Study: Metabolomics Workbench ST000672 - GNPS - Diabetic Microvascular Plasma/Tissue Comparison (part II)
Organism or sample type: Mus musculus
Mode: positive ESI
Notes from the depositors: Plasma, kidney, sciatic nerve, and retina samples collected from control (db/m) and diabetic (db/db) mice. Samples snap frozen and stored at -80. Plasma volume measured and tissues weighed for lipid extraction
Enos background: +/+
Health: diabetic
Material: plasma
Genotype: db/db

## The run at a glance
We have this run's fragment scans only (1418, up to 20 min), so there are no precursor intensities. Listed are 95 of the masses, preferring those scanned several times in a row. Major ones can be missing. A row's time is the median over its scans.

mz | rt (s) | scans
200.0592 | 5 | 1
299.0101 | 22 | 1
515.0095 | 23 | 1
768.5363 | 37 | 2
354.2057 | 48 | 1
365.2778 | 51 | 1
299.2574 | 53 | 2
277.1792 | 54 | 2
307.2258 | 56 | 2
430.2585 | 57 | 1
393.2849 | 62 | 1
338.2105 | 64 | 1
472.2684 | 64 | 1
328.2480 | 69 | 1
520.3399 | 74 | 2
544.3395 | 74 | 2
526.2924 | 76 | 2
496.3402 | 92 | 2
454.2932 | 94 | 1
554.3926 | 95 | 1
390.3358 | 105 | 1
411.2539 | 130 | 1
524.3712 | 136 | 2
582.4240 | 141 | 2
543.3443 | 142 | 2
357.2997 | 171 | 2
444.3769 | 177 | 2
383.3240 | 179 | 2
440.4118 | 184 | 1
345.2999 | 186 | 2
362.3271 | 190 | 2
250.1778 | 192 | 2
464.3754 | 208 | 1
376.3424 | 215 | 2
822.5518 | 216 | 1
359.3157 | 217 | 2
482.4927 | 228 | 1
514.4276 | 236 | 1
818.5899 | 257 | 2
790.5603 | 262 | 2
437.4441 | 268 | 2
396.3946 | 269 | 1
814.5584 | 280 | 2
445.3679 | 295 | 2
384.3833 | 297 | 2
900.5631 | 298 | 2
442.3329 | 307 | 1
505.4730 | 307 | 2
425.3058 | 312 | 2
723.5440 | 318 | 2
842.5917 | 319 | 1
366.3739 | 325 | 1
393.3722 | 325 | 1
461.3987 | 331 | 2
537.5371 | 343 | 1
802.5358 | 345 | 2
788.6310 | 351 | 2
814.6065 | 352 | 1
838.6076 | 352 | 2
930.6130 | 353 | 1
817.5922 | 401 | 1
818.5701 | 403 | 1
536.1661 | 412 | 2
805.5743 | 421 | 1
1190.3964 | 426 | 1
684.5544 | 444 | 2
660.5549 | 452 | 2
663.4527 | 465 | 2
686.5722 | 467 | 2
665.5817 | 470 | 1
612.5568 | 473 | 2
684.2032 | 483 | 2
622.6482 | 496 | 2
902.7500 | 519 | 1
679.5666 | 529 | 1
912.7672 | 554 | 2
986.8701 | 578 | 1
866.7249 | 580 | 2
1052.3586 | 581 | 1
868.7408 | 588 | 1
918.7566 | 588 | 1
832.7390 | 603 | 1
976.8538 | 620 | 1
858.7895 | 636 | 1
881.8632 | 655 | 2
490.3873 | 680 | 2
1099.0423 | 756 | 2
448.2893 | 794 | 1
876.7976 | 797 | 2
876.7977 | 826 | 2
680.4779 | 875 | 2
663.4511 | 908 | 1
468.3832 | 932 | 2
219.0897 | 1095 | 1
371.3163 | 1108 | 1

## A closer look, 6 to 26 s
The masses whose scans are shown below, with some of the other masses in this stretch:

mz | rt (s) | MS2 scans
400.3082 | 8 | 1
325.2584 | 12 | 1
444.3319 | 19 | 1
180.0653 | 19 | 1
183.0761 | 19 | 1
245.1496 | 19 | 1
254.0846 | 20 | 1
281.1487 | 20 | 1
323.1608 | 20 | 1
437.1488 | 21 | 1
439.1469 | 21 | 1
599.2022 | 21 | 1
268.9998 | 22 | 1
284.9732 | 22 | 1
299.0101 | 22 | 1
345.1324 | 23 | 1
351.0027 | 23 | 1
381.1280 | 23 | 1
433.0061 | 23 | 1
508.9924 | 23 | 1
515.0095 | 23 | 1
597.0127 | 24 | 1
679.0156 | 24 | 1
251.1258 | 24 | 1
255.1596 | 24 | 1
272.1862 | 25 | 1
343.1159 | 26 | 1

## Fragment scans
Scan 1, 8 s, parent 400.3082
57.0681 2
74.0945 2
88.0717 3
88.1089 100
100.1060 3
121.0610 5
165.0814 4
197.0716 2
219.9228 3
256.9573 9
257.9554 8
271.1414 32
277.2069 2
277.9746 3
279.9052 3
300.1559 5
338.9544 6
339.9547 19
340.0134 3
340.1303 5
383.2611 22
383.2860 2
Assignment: Ion formula probably C22H42NO5+. This scan alone may not settle the call.

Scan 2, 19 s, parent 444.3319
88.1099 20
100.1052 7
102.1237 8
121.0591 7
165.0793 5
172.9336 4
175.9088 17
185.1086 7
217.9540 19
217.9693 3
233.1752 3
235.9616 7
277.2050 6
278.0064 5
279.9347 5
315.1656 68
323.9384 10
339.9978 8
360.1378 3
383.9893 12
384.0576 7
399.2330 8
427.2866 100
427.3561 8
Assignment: Ion formula probably C24H46NO6+. This scan alone may not settle the call.

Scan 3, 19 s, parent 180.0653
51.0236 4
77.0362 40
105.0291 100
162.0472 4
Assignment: Ion formula C9H10NO3+; adduct and structure open. This scan alone may not settle the call. Much of the strong signal is not assigned to this ion.

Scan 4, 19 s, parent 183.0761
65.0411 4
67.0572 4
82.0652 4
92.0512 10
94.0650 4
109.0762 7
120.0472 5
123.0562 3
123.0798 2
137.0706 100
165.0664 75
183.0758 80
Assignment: Likely formula C8H10N2O3 ([M+H]+, ion C8H11N2O3+). (p = 0.95).
Fragment ions:
183.0758 C8H11N2O3+ (precursor)
165.0664 C8H9N2O2+ (loss of H2O)
137.0706 C7H9N2O+ (loss of CH2O2)
109.0762 C6H9N2+ (loss of C2H2O3)

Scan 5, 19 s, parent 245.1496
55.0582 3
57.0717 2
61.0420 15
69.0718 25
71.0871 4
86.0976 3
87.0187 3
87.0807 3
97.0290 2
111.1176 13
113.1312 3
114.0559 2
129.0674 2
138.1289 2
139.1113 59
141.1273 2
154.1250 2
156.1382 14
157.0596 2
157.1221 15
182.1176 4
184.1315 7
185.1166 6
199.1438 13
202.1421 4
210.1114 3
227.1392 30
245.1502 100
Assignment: [M+H]+ of C11H20N2O4; best candidate, uncertain: 2-(carbamoylcarbamoyl)-2-ethyl-3-methylhexanoic acid, CCCC(C)C(CC)(C(=O)O)C(=O)NC(N)=O. (p = 0.65).
Fragment ions:
245.1502 C11H21N2O4+ (precursor)
227.1392 C11H19N2O3+ (loss of H2O)
199.1438 C10H19N2O2+ (loss of CH2O2)
185.1166 C10H17O3+ (loss of CH4N2O)
182.1176 C10H16NO2+ (loss of CH5NO2)
157.1221 C9H17O2+ (loss of C2H4N2O2)
156.1382 C9H18NO+ (loss of C2H3NO3)
139.1113 C9H15O+ (loss of C2H6N2O3)
111.1176 C8H15+ (loss of C3H6N2O4)
87.0807 C5H11O+ (loss of C6H10N2O3)
87.0187 C2H3N2O2+ (loss of C9H18O2)
86.0976 C5H12N+ (loss of C6H9NO4)
Structure candidates for C11H20N2O4 [M+H]+, most likely first:
0.65 2-(carbamoylcarbamoyl)-2-ethyl-3-methylhexanoic acid, CCCC(C)C(CC)(C(=O)O)C(=O)NC(N)=O
0.35 not listed

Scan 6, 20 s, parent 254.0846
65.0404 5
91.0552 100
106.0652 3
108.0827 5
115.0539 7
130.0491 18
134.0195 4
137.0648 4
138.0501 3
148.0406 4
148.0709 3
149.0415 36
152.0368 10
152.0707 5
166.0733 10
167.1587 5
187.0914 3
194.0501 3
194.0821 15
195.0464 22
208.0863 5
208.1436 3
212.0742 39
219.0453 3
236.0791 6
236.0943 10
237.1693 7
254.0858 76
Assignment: Likely formula C12H15NO3S ([M+H]+, ion C12H16NO3S+). (p = 0.83).
Fragment ions:
254.0858 C12H16NO3S+ (precursor)
212.0742 C10H14NO2S+ (loss of C2H2O)
194.0821 C10H12NO3+ (loss of C2H4S)
152.0707 C8H10NO2+ (loss of C4H6OS)
149.0415 C9H9S+ (loss of C3H7NO3)
115.0539 C9H7+ (loss of C3H9NO3S)
91.0552 C7H7+ (loss of C5H9NO3S)
Structure candidates for C12H15NO3S [M+H]+, most likely first:
0.40 Benzylmercapturic acid, CC(=O)NC(CSCc1ccccc1)C(=O)O
0.14 Thiorphan, O=C(O)CNC(=O)C(CS)Cc1ccccc1
0.46 not listed

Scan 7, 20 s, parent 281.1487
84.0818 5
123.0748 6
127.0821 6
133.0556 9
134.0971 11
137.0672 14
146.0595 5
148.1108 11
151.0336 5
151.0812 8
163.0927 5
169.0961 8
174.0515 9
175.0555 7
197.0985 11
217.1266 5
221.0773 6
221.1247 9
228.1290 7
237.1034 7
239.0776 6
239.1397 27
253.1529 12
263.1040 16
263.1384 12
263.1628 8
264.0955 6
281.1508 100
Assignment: Losses from the precursor: H2O to 263.1384, C2H2O to 239.1397. Small ions: 134.0971 C9H12N+, 84.0818 C5H10N+.

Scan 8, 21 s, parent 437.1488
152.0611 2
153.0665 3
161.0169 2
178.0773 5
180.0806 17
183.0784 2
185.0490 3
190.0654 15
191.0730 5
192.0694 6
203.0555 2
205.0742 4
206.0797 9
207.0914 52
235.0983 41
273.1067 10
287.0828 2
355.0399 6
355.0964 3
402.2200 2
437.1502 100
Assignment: Neutral formula C22H21ClN6O2 ([M+H]+); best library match Losartan carboxylic acid, SMILES CCCCc1nc(Cl)c(C(=O)O)n1Cc1ccc(-c2ccccc2-c2nn[nH]n2)cc1.
Fragment ions:
437.1502 C22H22ClN6O2+ (precursor)
235.0983 C14H11N4+ from *Cc1ccc(-c2ccccc2-c2nn[nH]n2)cc1
206.0797 C6H13ClN5O+
205.0742 C8H14ClN2O2+
190.0654 C14H8N+
180.0806 C13H10N+
153.0665 C7H9N2O2+

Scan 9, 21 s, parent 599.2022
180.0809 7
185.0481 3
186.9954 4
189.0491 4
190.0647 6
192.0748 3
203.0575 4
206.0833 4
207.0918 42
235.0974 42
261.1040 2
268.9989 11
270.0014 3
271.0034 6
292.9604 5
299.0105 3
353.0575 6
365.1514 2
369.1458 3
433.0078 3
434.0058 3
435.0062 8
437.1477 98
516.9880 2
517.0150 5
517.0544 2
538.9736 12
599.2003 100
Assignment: Ion formula probably C28H32ClN6O7+. (p = 0.83).
Fragment ions:
599.2003 C28H32ClN6O7+ (precursor)
207.0918 C14H11N2+
190.0647 C14H8N+
180.0809 C13H10N+
Structure candidates for C28H31ClN6O7 [M+H]+, most likely first:
0.06 losartan n2-glucuronide, CCCCc1nc(Cl)c(CO)n1Cc1ccc(-c2ccccc2-c2nnn(C3OC(C(=O)O)C(O)C(O)C3O)n2)cc1
0.04 CCCC(OC1OC(CO)C(O)C(O)C1O)c1nc(Cl)c(C=O)n1Cc1ccc(-c2ccccc2-c2nn[nH]n2)cc1 (in silico)
0.90 not listed

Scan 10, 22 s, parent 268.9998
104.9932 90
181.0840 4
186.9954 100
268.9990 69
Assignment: Likely salt cluster ion: C6H9O6Na4+. This scan alone may not settle the call. (p = 0.94)

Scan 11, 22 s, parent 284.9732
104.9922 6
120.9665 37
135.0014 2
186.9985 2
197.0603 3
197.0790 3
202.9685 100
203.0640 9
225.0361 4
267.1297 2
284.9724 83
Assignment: Reads as inorganic or metal-containing ion. (p = 0.80)

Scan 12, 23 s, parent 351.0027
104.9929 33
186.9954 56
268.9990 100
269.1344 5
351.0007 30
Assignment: Likely salt cluster ion: C8H12O8Na5+. (p = 0.88)

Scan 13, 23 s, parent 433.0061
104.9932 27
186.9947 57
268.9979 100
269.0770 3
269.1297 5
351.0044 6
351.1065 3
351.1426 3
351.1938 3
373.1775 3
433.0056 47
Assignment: Likely salt cluster ion: C10H15O10Na6+. (p = 0.83)

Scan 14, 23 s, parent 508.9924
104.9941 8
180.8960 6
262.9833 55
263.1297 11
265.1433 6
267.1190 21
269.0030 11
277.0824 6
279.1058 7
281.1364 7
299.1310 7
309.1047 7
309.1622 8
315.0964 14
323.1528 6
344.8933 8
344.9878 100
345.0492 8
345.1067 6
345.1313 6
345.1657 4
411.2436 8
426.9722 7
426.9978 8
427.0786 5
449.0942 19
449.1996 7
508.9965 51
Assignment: Reads as inorganic or metal-containing ion. This scan alone may not settle the call. (p = 0.73)

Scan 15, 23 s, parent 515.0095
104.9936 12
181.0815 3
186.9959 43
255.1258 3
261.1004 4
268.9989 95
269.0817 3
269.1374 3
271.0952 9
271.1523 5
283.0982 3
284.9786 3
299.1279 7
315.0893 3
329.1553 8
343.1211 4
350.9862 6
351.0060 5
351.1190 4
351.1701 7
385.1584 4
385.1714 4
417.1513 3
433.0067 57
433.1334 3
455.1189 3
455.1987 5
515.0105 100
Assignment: Likely salt cluster ion: C12H18O12Na7+. (p = 0.92)

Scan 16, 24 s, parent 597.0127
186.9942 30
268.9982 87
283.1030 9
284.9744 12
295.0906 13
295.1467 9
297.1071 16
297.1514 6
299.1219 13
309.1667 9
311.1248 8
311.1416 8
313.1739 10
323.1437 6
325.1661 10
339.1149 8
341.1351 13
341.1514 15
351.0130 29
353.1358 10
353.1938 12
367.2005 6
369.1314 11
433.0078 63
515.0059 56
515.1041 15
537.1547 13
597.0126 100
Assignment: Likely salt cluster ion: C14H21O14Na8+. This scan alone may not settle the call. (p = 0.82)

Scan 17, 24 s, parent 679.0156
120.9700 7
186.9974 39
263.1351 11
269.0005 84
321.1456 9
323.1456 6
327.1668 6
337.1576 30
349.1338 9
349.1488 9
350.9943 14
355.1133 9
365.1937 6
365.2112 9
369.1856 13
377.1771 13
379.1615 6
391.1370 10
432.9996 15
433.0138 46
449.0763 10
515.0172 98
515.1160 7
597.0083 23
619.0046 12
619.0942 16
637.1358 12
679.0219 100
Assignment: Likely salt cluster ion: C16H24O16Na9+. This scan alone may not settle the call. (p = 0.85)

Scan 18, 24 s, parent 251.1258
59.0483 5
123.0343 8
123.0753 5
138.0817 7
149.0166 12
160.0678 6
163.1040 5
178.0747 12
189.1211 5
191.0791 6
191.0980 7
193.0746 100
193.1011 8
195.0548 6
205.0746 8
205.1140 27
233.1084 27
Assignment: Ion formula probably C12H20NaO4+. This scan alone may not settle the call.

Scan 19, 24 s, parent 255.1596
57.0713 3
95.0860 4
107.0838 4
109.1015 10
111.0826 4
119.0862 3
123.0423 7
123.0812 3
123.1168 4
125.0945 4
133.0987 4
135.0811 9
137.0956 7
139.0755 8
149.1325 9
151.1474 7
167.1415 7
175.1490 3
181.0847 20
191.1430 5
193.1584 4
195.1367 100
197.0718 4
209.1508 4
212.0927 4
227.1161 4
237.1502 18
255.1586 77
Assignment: Ion formula C14H23O4+; adduct and structure open. Another ion of the same compound would help confirm this.

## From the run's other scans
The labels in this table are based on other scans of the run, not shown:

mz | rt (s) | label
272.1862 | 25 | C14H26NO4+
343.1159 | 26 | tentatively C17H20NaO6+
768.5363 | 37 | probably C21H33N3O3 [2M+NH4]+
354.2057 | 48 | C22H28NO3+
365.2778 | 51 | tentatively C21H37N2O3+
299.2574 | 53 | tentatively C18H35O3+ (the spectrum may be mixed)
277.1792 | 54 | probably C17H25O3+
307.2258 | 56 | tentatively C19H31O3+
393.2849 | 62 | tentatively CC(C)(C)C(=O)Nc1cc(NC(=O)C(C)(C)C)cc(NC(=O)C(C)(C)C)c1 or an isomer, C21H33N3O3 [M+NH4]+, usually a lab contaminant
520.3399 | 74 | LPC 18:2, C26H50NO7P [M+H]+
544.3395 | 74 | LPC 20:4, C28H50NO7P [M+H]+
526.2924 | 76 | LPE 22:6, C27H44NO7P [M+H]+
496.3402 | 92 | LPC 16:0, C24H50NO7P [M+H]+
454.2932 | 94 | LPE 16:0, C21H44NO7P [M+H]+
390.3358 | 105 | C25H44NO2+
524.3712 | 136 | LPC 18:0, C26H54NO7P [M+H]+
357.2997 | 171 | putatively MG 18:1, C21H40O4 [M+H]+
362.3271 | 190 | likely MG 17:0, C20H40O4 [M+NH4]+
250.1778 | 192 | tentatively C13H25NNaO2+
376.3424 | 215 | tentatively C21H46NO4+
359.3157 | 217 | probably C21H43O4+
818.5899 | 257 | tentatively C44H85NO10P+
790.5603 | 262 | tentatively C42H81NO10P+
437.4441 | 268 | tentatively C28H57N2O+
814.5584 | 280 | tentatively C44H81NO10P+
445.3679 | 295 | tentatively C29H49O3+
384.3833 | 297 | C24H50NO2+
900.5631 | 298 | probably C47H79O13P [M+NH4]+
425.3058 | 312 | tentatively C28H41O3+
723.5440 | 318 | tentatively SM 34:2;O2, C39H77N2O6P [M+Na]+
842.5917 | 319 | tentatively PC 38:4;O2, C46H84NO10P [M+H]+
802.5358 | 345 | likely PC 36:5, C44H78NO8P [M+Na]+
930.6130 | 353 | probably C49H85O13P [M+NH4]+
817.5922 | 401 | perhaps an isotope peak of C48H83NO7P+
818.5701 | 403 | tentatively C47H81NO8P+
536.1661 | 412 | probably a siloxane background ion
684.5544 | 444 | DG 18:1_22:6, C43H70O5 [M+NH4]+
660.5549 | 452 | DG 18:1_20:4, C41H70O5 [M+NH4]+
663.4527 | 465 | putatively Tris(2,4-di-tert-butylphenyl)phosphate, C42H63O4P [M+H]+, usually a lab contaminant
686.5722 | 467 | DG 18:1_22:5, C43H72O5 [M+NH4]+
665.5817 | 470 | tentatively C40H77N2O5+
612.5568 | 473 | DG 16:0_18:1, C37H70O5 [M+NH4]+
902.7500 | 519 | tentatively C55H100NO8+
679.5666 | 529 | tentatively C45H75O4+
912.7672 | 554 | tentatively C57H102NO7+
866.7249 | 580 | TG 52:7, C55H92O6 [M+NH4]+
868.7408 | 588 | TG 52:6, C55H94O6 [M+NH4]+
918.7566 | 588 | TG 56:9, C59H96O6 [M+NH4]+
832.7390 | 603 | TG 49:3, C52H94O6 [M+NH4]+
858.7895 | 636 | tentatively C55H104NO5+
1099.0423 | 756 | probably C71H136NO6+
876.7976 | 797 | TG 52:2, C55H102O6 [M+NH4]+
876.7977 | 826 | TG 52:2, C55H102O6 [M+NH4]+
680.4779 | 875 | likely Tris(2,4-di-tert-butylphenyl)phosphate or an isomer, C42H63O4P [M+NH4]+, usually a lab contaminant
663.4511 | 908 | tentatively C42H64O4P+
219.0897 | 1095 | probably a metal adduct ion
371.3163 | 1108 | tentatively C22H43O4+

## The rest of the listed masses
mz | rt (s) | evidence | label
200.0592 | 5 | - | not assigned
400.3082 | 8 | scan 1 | tentatively C22H42NO5+
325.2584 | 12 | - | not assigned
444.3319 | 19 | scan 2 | tentatively C24H46NO6+
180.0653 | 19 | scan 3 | probably C9H10NO3+ (the spectrum may be mixed)
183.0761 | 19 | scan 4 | probably C8H10N2O3 [M+H]+
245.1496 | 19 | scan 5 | tentatively 2-(carbamoylcarbamoyl)-2-ethyl-3-methylhexanoic acid, C11H20N2O4 [M+H]+
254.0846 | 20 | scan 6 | probably C12H15NO3S [M+H]+
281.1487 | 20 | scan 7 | not assigned
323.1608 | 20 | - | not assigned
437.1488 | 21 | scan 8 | putatively Losartan carboxylic acid, C22H21ClN6O2 [M+H]+
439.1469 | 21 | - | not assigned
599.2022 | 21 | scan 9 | tentatively C28H32ClN6O7+
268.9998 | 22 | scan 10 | probably a salt cluster ion
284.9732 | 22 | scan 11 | probably an inorganic or metal-containing ion
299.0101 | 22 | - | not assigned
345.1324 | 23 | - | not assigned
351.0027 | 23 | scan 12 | probably a salt cluster ion
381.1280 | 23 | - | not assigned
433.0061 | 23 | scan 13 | probably a salt cluster ion
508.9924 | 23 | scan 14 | probably an inorganic or metal-containing ion
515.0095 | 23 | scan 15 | probably a salt cluster ion
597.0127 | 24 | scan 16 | probably a salt cluster ion
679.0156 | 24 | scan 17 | probably a salt cluster ion
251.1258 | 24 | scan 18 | tentatively C12H20NaO4+
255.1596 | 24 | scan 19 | probably C14H23O4+
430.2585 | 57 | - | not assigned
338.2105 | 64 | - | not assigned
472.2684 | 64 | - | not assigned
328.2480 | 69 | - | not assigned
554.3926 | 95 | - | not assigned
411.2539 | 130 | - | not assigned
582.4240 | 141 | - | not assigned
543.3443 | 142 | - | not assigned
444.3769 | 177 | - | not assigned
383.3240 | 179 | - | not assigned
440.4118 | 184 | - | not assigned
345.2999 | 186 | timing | probably [M+H]+ of the molecule that gives 362.3271 (likely MG 17:0)
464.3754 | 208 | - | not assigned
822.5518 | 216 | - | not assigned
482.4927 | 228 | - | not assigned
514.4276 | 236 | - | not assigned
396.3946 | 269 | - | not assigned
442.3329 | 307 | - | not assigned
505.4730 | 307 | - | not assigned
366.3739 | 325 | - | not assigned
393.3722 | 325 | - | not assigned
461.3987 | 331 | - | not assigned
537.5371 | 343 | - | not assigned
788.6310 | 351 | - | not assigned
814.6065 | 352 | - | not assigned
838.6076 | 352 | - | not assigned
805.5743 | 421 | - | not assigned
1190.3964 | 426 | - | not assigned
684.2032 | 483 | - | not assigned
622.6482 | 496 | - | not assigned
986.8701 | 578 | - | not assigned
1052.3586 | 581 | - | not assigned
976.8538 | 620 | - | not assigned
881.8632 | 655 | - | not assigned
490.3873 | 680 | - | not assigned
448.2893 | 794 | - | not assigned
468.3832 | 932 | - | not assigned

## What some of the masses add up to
- At 190 s, 2 masses probably come from one molecule, likely MG 17:0 (C20H40O4): 362.3271 [M+NH4]+ and 345.2999 [M+H]+.